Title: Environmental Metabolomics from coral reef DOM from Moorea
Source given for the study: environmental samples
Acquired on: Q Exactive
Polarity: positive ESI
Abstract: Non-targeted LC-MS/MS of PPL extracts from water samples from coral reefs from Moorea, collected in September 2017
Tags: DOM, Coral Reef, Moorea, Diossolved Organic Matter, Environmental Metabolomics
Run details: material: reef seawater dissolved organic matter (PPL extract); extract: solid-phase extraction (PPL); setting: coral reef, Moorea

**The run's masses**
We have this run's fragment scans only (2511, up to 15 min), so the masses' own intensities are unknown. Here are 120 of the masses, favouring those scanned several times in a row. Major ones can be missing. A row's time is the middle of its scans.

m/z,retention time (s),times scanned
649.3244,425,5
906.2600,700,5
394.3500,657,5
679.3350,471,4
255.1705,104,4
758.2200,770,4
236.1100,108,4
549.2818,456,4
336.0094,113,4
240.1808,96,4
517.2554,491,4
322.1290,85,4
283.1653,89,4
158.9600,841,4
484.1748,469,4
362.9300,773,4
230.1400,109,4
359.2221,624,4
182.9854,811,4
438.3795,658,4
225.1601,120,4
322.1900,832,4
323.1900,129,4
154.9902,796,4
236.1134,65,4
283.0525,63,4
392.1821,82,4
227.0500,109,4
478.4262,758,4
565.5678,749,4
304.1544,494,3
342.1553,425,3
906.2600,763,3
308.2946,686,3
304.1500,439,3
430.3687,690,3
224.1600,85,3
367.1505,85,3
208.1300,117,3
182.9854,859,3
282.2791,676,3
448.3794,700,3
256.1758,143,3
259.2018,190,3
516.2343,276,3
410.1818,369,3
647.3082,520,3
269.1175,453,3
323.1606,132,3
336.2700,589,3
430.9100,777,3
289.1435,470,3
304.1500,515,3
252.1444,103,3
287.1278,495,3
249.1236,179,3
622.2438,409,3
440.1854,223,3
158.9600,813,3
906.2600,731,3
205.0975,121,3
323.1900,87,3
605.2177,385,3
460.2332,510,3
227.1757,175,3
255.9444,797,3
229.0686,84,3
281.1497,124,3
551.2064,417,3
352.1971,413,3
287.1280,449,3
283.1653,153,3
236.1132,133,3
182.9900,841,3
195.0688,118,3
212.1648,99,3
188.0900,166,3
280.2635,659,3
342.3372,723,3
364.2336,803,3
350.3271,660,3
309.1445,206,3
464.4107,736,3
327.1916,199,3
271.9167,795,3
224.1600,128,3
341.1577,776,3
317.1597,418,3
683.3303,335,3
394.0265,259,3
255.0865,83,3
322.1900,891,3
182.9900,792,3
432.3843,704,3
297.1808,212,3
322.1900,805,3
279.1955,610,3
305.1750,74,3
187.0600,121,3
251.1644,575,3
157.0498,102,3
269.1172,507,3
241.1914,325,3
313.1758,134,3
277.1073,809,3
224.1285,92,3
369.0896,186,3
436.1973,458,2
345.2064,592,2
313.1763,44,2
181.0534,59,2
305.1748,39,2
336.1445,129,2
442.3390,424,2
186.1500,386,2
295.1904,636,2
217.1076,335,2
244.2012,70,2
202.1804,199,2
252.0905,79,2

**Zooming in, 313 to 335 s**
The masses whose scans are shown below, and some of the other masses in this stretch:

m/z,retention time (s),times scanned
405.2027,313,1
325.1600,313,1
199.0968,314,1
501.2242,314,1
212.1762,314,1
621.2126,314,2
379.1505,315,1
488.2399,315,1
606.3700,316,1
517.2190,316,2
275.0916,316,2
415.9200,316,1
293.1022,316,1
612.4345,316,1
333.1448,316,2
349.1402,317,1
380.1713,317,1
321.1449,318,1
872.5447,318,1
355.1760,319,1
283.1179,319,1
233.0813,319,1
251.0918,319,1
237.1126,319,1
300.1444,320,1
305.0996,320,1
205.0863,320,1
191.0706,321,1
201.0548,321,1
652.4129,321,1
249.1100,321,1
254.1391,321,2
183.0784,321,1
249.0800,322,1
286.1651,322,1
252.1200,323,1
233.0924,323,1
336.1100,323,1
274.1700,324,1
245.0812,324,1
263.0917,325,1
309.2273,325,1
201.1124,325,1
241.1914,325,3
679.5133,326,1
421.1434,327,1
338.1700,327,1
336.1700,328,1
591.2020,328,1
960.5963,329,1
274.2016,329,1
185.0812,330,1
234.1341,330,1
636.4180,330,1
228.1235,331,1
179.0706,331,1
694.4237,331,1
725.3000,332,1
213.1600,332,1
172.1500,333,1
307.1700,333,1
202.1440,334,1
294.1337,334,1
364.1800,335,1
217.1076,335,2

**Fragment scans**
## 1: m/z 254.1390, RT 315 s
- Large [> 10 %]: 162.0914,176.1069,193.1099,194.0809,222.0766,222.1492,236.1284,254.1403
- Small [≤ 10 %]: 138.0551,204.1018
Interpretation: Likely formula C13H19NO4 ([M+H]+, ion C13H20NO4+).
Peak assignments:
  138.0551: C7H8NO2+
  162.0914: C10H12NO+ loss of C3H8O3
  176.1069: C11H14NO+ loss of C2H6O3
  193.1099: C11H15NO2+•
  194.0809: C10H12NO3+ loss of C3H8O
  204.1018: C12H14NO2+
  236.1284: C13H18NO3+ loss of H2O
  254.1403: C13H20NO4+ (precursor)

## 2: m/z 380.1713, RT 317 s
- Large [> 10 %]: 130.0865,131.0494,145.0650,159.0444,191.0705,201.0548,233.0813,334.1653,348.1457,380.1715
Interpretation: Composition C19H26NO7+; not identified further. Likely class: Carboxylic acids and derivatives.
Peak assignments:
  130.0865: C6H12NO2+
  131.0494: C9H7O+
  145.0650: C10H9O+
  159.0444: C10H7O2+
  191.0705: C11H11O3+
  201.0548: C12H9O3+
  233.0813: C13H13O4+
  334.1653: C18H24NO5+ loss of CH2O2
  348.1457: C18H22NO6+ loss of CH4O
  380.1715: C19H26NO7+ (precursor)

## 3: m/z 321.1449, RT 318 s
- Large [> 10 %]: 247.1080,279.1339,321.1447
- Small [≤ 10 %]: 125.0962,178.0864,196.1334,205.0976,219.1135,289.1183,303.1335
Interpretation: Likely formula C16H20N2O5 ([M+H]+, ion C16H21N2O5+).
Peak assignments:
  125.0962: C8H13O+
  178.0864: C10H12NO2+
  196.1334: C11H18NO2+
  205.0976: C11H13N2O2+
  219.1135: C12H15N2O2+
  247.1080: C13H15N2O3+ loss of C3H6O2
  279.1339: C14H19N2O4+ loss of C2H2O
  289.1183: C15H17N2O4+ loss of CH4O
  303.1335: C16H19N2O4+ loss of H2O
  321.1447: C16H21N2O5+ (precursor)

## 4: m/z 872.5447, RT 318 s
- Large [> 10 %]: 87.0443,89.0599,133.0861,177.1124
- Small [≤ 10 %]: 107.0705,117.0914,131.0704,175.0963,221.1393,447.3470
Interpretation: Likely OCCOCCOCCOCCOCCOCCOCCOCCOCCOCCOCCOCCOCCOCCOCCOCCOCCOCCOCCO (C38H78O20, [M+NH4]+). Likely class: Organooxygen compounds.
Structure candidates for C38H78O20 [M+NH4]+, most likely first:
  OCCOCCOCCOCCOCCOCCOCCOCCOCCOCCOCCOCCOCCOCCOCCOCCOCCOCCOCCO 73%
  not listed 27%
Peak assignments:
  87.0443: C4H7O2+
  89.0599: C4H9O2+ from *CCOCCO
  131.0704: C6H11O3+
  133.0861: C6H13O3+ from *CCOCCOCCO
  177.1124: C8H17O4+ from *CCOCCOCCOCCO

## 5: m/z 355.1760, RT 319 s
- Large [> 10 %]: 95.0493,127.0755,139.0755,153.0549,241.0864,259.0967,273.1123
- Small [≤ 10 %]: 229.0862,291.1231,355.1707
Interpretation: Reads as metal adduct ion.

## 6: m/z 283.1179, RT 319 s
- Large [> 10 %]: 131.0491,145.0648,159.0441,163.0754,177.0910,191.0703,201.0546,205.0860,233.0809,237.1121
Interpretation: Likely formula C14H18O6 ([M+H]+, ion C14H19O6+).
Peak assignments:
  131.0491: C9H7O+
  145.0648: C10H9O+
  163.0754: C10H11O2+
  177.0910: C11H13O2+
  191.0703: C11H11O3+ loss of C3H8O3
  201.0546: C12H9O3+
  205.0860: C12H13O3+ loss of C2H6O3
  233.0809: C13H13O4+
  237.1121: C13H17O4+ loss of CH2O2

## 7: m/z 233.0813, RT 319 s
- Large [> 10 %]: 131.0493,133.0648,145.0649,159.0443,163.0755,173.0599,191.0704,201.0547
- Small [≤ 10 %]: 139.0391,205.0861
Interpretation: Composition C13H13O4+; not identified further.
Peak assignments:
  131.0493: C9H7O+
  133.0648: C9H9O+
  139.0391: C7H7O3+ loss of C6H6O
  145.0649: C10H9O+ loss of C3H4O3
  159.0443: C10H7O2+ loss of C3H6O2
  163.0755: C10H11O2+ loss of C3H2O2
  173.0599: C11H9O2+ loss of C2H4O2
  191.0704: C11H11O3+ loss of C2H2O
  201.0547: C12H9O3+ loss of CH4O
  205.0861: C12H13O3+ loss of CO

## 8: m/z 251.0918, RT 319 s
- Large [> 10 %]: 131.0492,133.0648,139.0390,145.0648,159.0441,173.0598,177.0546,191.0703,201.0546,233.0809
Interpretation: Composition C13H15O5+; not identified further.
Peak assignments:
  131.0492: C9H7O+
  133.0648: C9H9O+
  139.0390: C7H7O3+
  145.0648: C10H9O+
  159.0441: C10H7O2+ loss of C3H8O3
  173.0598: C11H9O2+ loss of C2H6O3
  177.0546: C10H9O3+ loss of C3H6O2
  191.0703: C11H11O3+ loss of C2H4O2
  201.0546: C12H9O3+
  233.0809: C13H13O4+ loss of H2O

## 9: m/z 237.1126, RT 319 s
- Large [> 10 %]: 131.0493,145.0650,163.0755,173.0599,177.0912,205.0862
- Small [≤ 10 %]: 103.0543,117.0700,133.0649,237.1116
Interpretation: Appears at about the same time as scan 1, and together they fit one molecule, C13H19NO4, as [M+H]+ there and [M+H-NH3]+ here. That would make the ion C13H17O4+.
Peak assignments:
  103.0543: C8H7+
  117.0700: C9H9+
  131.0493: C9H7O+
  133.0649: C9H9O+
  145.0650: C10H9O+ loss of C3H8O3
  163.0755: C10H11O2+ loss of C3H6O2
  173.0599: C11H9O2+
  177.0912: C11H13O2+ loss of C2H4O2
  205.0862: C12H13O3+ loss of CH4O
  237.1116: C13H17O4+ (precursor)

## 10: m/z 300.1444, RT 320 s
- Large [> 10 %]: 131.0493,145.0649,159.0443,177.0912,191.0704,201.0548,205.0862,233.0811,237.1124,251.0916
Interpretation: Comes out with scan 6, and the two masses fit one molecule, C14H18O6, as [M+H]+ there and [M+NH4]+ here. So this ion is probably C14H22NO6+.
Peak assignments:
  131.0493: C9H7O+
  145.0649: C10H9O+
  159.0443: C10H7O2+
  177.0912: C11H13O2+
  191.0704: C11H11O3+
  201.0548: C12H9O3+
  205.0862: C12H13O3+
  233.0811: C13H13O4+
  237.1124: C13H17O4+ loss of CH5NO2
  251.0916: C13H15O5+

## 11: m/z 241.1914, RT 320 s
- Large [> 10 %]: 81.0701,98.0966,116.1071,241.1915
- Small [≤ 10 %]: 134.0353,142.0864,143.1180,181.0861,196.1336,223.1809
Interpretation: Composition C13H25N2O2+; not identified further. Likely class: Organooxygen compounds.
Peak assignments:
  81.0701: C6H9+
  98.0966: C6H12N+
  116.1071: C6H14NO+
  223.1809: C13H23N2O+ loss of H2O
  241.1915: C13H25N2O2+ (precursor)

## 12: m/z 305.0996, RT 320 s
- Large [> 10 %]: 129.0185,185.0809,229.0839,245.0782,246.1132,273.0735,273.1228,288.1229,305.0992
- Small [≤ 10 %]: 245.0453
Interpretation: Comes out with scan 6, and the two masses fit one molecule, C14H18O6, as [M+H]+ there and [M+Na]+ here. So this ion is probably C14H18NaO6+.
Peak assignments:
  129.0185: C5H5O4+
  185.0809: C9H13O4+
  229.0839: C12H14NaO3+ loss of C2H4O3
  245.0782: C12H14NaO4+ loss of C2H4O2
  273.0735: C13H14NaO5+ loss of CH4O
  305.0992: C14H18NaO6+ (precursor)

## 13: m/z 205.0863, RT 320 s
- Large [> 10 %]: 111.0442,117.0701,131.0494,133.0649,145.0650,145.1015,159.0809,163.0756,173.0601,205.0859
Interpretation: Composition C12H13O3+; not identified further.
Peak assignments:
  111.0442: C6H7O2+ loss of C6H6O
  117.0701: C9H9+ loss of C3H4O3
  131.0494: C9H7O+ loss of C3H6O2
  133.0649: C9H9O+ loss of C3H4O2
  145.0650: C10H9O+ loss of C2H4O2
  159.0809: C11H11O+ loss of CH2O2
  163.0756: C10H11O2+ loss of C2H2O
  173.0601: C11H9O2+ loss of CH4O
  205.0859: C12H13O3+ (precursor)

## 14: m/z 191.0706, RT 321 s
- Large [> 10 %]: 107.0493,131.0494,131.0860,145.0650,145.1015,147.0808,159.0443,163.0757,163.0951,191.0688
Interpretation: Composition C11H11O3+; not identified further.
Peak assignments:
  107.0493: C7H7O+ loss of C4H4O2
  131.0494: C9H7O+ loss of C2H4O2
  145.0650: C10H9O+ loss of CH2O2
  147.0808: C10H11O+ loss of CO2
  159.0443: C10H7O2+ loss of CH4O
  163.0757: C10H11O2+ loss of CO
  191.0688: C11H11O3+ (precursor)

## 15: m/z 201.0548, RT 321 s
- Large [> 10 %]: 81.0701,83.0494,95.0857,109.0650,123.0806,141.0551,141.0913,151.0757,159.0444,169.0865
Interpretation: Ion formula probably C12H9O3+.

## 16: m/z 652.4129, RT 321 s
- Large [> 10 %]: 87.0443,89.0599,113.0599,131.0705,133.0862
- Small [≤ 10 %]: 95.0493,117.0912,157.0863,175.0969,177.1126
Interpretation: Tentatively HO-PEG14-OH, OCCOCCOCCOCCOCCOCCOCCOCCOCCOCCOCCOCCOCCOCCO (C28H58O15, [M+NH4]+). Likely class: Organooxygen compounds.
Structure candidates for C28H58O15 [M+NH4]+, most likely first:
  HO-PEG14-OH, OCCOCCOCCOCCOCCOCCOCCOCCOCCOCCOCCOCCOCCOCCO 69%
  not listed 31%
Peak assignments:
  87.0443: C4H7O2+
  89.0599: C4H9O2+
  95.0493: C6H7O+
  113.0599: C6H9O2+
  117.0912: C6H13O2+
  131.0705: C6H11O3+
  133.0862: C6H13O3+
  157.0863: C8H13O3+
  175.0969: C8H15O4+
  177.1126: C8H17O4+

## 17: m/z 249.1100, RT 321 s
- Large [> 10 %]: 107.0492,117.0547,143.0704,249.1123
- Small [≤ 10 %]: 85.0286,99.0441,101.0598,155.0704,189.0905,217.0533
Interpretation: Fragments with one fitting formula: 143.0704 C7H11O3+, 117.0547 C5H9O3+, 107.0492 C7H7O+. Ranked ion formulas (unconfirmed): C12H18NaO4+, score 0.21. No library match.

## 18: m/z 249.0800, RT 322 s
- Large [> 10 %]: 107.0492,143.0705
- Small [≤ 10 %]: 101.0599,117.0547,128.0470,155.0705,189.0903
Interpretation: Fragments with one fitting formula: 143.0705 C7H11O3+, 117.0547 C5H9O3+, 107.0492 C7H7O+. Ranked ion formulas (unconfirmed): C10H17O5S+, score 0.24. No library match.

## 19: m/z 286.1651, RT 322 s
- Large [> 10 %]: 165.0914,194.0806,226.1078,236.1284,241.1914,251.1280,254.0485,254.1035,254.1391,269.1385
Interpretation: Ion formula probably C14H24NO5+.
Structure candidates for C14H23NO5 [M+H]+, most likely first:
  cladosporiumin H, COC(CC(O)=C1C(=O)NC(C(C)C)C1=O)CC(C)O 17%
  COC(CNC(C)=C(C(C)=O)C(C(C)=O)=C(C)O)OC 13%
  not listed 70%
Peak assignments:
  165.0914: C10H13O2+
  226.1078: C11H16NO4+ loss of C3H8O
  236.1284: C13H18NO3+
  251.1280: C14H19O4+ loss of H2O + NH3
  254.1391: C13H20NO4+ loss of CH4O
  269.1385: C14H21O5+ loss of NH3

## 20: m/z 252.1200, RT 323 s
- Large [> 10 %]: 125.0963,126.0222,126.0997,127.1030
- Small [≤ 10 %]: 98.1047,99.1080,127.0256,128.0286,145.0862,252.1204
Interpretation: Ion formula probably C11H19NNaO4+. Another ion of the same compound would help confirm this. Much of the strong signal is not assigned to this ion.

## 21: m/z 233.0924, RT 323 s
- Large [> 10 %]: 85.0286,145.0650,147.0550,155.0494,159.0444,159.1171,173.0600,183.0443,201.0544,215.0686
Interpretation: Ranked ion formulas (unconfirmed): C12H13N2O3+, score 0.51. If right, neutral C12H12N2O3, [M+H]+. Assuming C12H13N2O3+: peaks explained: 173.0600 C11H9O2+, 159.0444 C10H7O2+, 155.0494 C11H7O+, 147.0550 C8H7N2O+, 145.0650 C10H9O+, 85.0286 C4H5O2+. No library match.

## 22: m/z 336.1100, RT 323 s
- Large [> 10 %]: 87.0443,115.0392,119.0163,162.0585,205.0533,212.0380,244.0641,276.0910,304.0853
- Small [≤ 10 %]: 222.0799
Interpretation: Likely formula C13H21NO7S ([M+H]+, ion C13H22NO7S+). Likely class: Carboxylic acids and derivatives.
Structure candidates for C13H21NO7S [M+H]+, most likely first:
  COC(=O)CCSCC(NC(=O)CCC(=O)OC)C(=O)OC (in silico) 17%
  not listed 83%
Peak assignments:
  87.0443: C4H7O2+
  115.0392: C5H7O3+
  119.0163: C4H7O2S+
  162.0585: C6H12NO2S+
  205.0533: C8H13O4S+
  222.0799: C8H16NO4S+
  244.0641: C10H14NO4S+ loss of C3H8O3
  276.0910: C11H18NO5S+ loss of C2H4O2
  304.0853: C12H18NO6S+ loss of CH4O

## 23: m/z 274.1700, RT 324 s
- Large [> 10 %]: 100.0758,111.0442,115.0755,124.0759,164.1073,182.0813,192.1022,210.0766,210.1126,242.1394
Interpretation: Fragments with one fitting formula: 124.0759 C7H10NO+, 100.0758 C5H10NO+. No confident formula. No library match.

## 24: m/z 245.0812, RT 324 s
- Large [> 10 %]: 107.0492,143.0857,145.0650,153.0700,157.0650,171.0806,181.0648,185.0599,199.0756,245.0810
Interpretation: Composition C14H13O4+; not identified further.
Peak assignments:
  107.0492: C7H7O+
  143.0857: C11H11+
  145.0650: C10H9O+
  153.0700: C12H9+ loss of C2H4O4
  157.0650: C11H9O+ loss of C3H4O3
  171.0806: C12H11O+ loss of C2H2O3
  181.0648: C13H9O+ loss of CH2O2 + H2O
  185.0599: C12H9O2+ loss of C2H4O2
  199.0756: C13H11O2+ loss of CH2O2
  245.0810: C14H13O4+ (precursor)

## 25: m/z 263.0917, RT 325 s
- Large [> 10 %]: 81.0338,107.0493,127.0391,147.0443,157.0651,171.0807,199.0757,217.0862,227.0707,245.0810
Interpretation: Composition C14H15O5+; not identified further.
Peak assignments:
  81.0338: C5H5O+
  107.0493: C7H7O+
  127.0391: C6H7O3+
  147.0443: C9H7O2+
  157.0651: C11H9O+
  171.0807: C12H11O+ loss of C2H4O4
  199.0757: C13H11O2+ loss of CH2O2 + H2O
  217.0862: C13H13O3+ loss of CH2O2
  227.0707: C14H11O3+ loss of 2 H2O
  245.0810: C14H13O4+ loss of H2O

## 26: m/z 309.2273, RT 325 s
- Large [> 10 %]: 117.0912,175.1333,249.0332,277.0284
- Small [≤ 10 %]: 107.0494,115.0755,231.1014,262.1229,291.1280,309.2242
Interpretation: Tentatively PPG (5), CC(O)COC(C)COC(C)COC(C)COC(C)CO or a related isomer (C15H32O6, [M+H]+).
Peak assignments:
  107.0494: C7H7O+
  115.0755: C6H11O2+
  117.0912: C6H13O2+
  175.1333: C9H19O3+
  309.2242: C15H33O6+ (precursor)

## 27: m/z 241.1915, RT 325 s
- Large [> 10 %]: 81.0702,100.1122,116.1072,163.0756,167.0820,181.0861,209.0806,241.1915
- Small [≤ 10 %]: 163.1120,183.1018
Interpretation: Ion formula probably C13H25N2O2+.

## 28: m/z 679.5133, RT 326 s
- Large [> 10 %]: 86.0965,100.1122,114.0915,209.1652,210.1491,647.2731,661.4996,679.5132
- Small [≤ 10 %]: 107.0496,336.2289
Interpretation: Ion formula probably C36H67N6O6+. This scan alone may not settle the call.
Peak assignments:
  86.0965: C5H12N+
  100.1122: C6H14N+
  107.0496: C7H7O+
  114.0915: C6H12NO+
  209.1652: C12H21N2O+
  210.1491: C12H20NO2+
  336.2289: C18H30N3O3+
  661.4996: C36H65N6O5+ loss of H2O
  679.5132: C36H67N6O6+ (precursor)

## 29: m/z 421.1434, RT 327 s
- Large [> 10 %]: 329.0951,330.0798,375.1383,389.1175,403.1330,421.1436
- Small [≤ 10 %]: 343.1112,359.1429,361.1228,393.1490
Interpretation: Likely formula C20H24N2O6S ([M+H]+, ion C20H25N2O6S+).
Peak assignments:
  329.0951: C17H17N2O3S+ loss of C3H8O3
  330.0798: C17H16NO4S+ loss of C3H9NO2
  343.1112: C18H19N2O3S+ loss of C2H6O3
  359.1429: C19H23N2O3S+ loss of CH2O3
  361.1228: C18H21N2O4S+ loss of C2H4O2
  375.1383: C19H23N2O4S+ loss of CH2O2
  389.1175: C19H21N2O5S+ loss of CH4O
  393.1490: C19H25N2O5S+ loss of CO
  403.1330: C20H23N2O5S+ loss of H2O
  421.1436: C20H25N2O6S+ (precursor)

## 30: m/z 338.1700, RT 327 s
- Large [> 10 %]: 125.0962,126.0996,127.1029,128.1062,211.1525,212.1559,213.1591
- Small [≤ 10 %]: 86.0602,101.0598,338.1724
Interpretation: Fragments with one fitting formula: 125.0962 C8H13O+, 101.0598 C5H9O2+, 86.0602 C4H8NO+. No confident formula. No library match.

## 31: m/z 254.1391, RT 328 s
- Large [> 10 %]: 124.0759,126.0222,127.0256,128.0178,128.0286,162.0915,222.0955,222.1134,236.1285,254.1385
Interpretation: Ion formula probably C13H20NO4+.
Peak assignments:
  124.0759: C7H10NO+
  162.0915: C10H12NO+ loss of C3H8O3
  222.1134: C12H16NO3+ loss of CH4O
  236.1285: C13H18NO3+ loss of H2O
  254.1385: C13H20NO4+ (precursor)

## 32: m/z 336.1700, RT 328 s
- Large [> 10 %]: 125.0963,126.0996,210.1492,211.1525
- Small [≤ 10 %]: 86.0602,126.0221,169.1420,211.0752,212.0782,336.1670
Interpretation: Fragments with one fitting formula: 125.0963 C8H13O+, 86.0602 C4H8NO+. No confident formula. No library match.

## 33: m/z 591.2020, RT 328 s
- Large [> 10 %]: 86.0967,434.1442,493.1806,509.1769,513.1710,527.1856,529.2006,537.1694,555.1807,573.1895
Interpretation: Mass differences fit 2 H2O to 555.1807, 3 H2O to 537.1694, CH2O2 + H2O to 527.1856. Fragments with one fitting formula: 86.0967 C5H12N+. Often a marker: 86.0967 (leucine or isoleucine immonium); isomers are possible. Ranked ion formulas (unconfirmed): C22H36N2NaO15+, score 0.40. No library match.

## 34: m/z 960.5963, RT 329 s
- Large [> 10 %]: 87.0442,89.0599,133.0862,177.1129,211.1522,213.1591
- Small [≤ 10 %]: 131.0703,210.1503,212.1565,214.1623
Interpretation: Likely OCCOCCOCCOCCOCCOCCOCCOCCOCCOCCOCCOCCOCCOCCOCCOCCOCCOCCOCCOCCOCCO (C42H86O22, [M+NH4]+). Likely class: Organooxygen compounds.
Structure candidates for C42H86O22 [M+NH4]+, most likely first:
  OCCOCCOCCOCCOCCOCCOCCOCCOCCOCCOCCOCCOCCOCCOCCOCCOCCOCCOCCOCCOCCO 74%
  not listed 26%
Peak assignments:
  87.0442: C4H7O2+
  89.0599: C4H9O2+ from *CCOCCO
  131.0703: C6H11O3+
  133.0862: C6H13O3+ from *CCOCCOCCO
  177.1129: C8H17O4+ from *CCOCCOCCOCCO

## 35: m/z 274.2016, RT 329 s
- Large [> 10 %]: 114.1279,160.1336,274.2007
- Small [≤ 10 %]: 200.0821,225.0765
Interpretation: Likely formula C14H27NO4 ([M+H]+, ion C14H28NO4+). Likely class: Carboxylic acids and derivatives.
Peak assignments:
  114.1279: C7H16N+
  160.1336: C8H18NO2+
  274.2007: C14H28NO4+ (precursor)

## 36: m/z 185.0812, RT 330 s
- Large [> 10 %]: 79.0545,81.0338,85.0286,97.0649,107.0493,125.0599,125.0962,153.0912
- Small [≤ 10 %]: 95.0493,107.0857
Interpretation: Composition C9H13O4+; not identified further.
Peak assignments:
  79.0545: C6H7+
  81.0338: C5H5O+
  85.0286: C4H5O2+
  95.0493: C6H7O+ loss of C3H6O3
  97.0649: C6H9O+ loss of C3H4O3
  107.0493: C7H7O+ loss of C2H6O3
  107.0857: C8H11+ loss of CH2O4
  125.0599: C7H9O2+ loss of C2H4O2

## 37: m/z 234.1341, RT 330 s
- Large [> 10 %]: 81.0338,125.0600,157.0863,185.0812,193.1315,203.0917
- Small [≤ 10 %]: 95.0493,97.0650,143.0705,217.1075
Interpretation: Composition C10H20NO5+; not identified further.
Peak assignments:
  81.0338: C5H5O+
  95.0493: C6H7O+
  97.0650: C6H9O+
  125.0600: C7H9O2+
  143.0705: C7H11O3+ loss of C3H9NO2
  157.0863: C8H13O3+ loss of C2H7NO2
  185.0812: C9H13O4+
  203.0917: C9H15O5+ loss of CH5N
  217.1075: C10H17O5+ loss of NH3

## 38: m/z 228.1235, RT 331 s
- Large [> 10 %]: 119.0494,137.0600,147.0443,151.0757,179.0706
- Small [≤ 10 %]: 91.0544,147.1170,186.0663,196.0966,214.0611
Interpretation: Composition C11H18NO4+; not identified further.
Peak assignments:
  91.0544: C7H7+
  119.0494: C8H7O+
  137.0600: C8H9O2+ loss of C3H9NO2
  147.0443: C9H7O2+
  151.0757: C9H11O2+ loss of C2H7NO2
  179.0706: C10H11O3+

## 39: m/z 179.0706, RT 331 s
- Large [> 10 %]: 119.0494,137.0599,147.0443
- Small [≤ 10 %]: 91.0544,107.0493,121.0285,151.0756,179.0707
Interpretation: Composition C10H11O3+; not identified further.
Peak assignments:
  119.0494: C8H7O+ loss of C2H4O2
  137.0599: C8H9O2+ loss of C2H2O
  147.0443: C9H7O2+ loss of CH4O
  179.0707: C10H11O3+ (precursor)

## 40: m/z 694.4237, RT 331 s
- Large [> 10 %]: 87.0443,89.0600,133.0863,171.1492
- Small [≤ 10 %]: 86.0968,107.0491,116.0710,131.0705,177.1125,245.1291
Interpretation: Likely formula C30H60O16 ([M+NH4]+, ion C30H64NO16+). Likely class: Organooxygen compounds.
Structure candidates for C30H60O16 [M+NH4]+, most likely first:
  CC(=O)OCCOCCOCCOCCOCCOCCOCCOCCOCCOCCOCCOCCOCCOCCO (in silico) 18%
  not listed 82%
Peak assignments:
  87.0443: C4H7O2+
  89.0600: C4H9O2+
  133.0863: C6H13O3+

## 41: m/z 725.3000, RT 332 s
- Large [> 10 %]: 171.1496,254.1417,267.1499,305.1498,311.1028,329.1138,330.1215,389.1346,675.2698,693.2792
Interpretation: Fragments with one fitting formula: 171.1496 C9H19N2O+. No confident formula. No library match.

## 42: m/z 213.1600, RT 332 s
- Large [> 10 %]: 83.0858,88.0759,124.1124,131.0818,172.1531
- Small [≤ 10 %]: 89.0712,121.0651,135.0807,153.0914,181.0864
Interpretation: Likely formula C11H20N2O2 ([M+H]+, ion C11H21N2O2+).
Peak assignments:
  83.0858: C6H11+
  88.0759: C4H10NO+
  89.0712: C3H9N2O+
  121.0651: C8H9O+
  124.1124: C8H14N+ loss of C3H7NO2
  131.0818: C5H11N2O2+ loss of C6H10
  135.0807: C9H11O+
  153.0914: C9H13O2+ loss of C2H8N2

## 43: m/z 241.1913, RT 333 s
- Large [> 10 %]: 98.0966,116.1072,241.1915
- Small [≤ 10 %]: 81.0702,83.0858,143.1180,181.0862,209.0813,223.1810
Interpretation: Composition C13H25N2O2+; not identified further. Likely class: Organooxygen compounds.
Peak assignments:
  81.0702: C6H9+
  98.0966: C6H12N+
  116.1072: C6H14NO+
  241.1915: C13H25N2O2+ (precursor)

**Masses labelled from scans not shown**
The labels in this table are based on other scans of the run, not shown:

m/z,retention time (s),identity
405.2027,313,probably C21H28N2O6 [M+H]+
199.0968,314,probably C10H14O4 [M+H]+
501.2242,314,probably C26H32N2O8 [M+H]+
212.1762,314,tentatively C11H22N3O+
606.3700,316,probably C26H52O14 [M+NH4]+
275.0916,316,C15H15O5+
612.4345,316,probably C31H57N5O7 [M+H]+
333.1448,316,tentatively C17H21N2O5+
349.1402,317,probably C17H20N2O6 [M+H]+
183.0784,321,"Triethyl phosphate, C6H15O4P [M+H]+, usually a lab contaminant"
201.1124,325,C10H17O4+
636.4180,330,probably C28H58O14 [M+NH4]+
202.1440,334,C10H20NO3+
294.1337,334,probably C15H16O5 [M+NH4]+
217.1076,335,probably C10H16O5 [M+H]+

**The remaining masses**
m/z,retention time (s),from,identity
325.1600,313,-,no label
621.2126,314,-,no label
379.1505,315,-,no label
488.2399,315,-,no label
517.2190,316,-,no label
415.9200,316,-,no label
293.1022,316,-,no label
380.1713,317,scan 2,C19H26NO7+
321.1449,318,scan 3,probably C16H20N2O5 [M+H]+
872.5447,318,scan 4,"likely OCCOCCOCCOCCOCCOCCOCCOCCOCCOCCOCCOCCOCCOCCOCCOCCOCCOCCOCCO, C38H78O20 [M+NH4]+, usually a lab contaminant"
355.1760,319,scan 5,probably a metal adduct ion
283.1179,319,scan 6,probably C14H18O6 [M+H]+
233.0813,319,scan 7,C13H13O4+
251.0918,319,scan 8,C13H15O5+
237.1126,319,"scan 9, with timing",probably [M+H-NH3]+ of the molecule that gives 254.1391 (C13H19NO4)
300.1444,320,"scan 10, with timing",probably [M+NH4]+ of the molecule that gives 283.1179 (C14H18O6)
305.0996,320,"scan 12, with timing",probably [M+Na]+ of the molecule that gives 283.1179 (C14H18O6)
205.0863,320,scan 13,C12H13O3+
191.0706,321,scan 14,C11H11O3+
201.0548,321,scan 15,tentatively C12H9O3+
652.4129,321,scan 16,"tentatively HO-PEG14-OH, C28H58O15 [M+NH4]+, usually a lab contaminant"
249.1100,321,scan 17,no label
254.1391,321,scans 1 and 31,probably C13H19NO4 [M+H]+
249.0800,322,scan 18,no label
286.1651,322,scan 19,tentatively C14H24NO5+
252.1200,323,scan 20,tentatively C11H19NNaO4+ (the spectrum may be mixed)
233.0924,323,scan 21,no label
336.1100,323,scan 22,probably C13H21NO7S [M+H]+
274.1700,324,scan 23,no label
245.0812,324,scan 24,C14H13O4+
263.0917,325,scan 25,C14H15O5+
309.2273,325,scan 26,"tentatively PPG (5) or an isomer, C15H32O6 [M+H]+, usually a lab contaminant"
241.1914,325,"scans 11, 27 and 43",C13H25N2O2+
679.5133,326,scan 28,tentatively C36H67N6O6+
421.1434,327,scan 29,probably C20H24N2O6S [M+H]+
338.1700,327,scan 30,no label
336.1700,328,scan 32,no label
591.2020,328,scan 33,no label
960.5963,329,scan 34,"likely OCCOCCOCCOCCOCCOCCOCCOCCOCCOCCOCCOCCOCCOCCOCCOCCOCCOCCOCCOCCOCCO, C42H86O22 [M+NH4]+, usually a lab contaminant"
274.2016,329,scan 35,probably C14H27NO4 [M+H]+
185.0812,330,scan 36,C9H13O4+
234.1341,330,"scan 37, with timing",probably [M+NH4]+ of the molecule that gives 217.1076 (C10H16O5)
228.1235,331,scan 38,C11H18NO4+
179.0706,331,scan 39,C10H11O3+
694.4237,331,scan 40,probably C30H60O16 [M+NH4]+
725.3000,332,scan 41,no label
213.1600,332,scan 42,probably C11H20N2O2 [M+H]+
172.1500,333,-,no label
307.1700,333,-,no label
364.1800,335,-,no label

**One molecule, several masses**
- At 319 s, 3 masses probably come from one molecule, C14H18O6: 283.1179 [M+H]+, 305.0996 [M+Na]+ and 300.1444 [M+NH4]+.
- At 321 s, 2 masses probably come from one molecule, C13H19NO4: 254.1391 [M+H]+ and 237.1126 [M+H-NH3]+.
- At 335 s, 2 masses probably come from one molecule, C10H16O5: 217.1076 [M+H]+ and 234.1341 [M+NH4]+.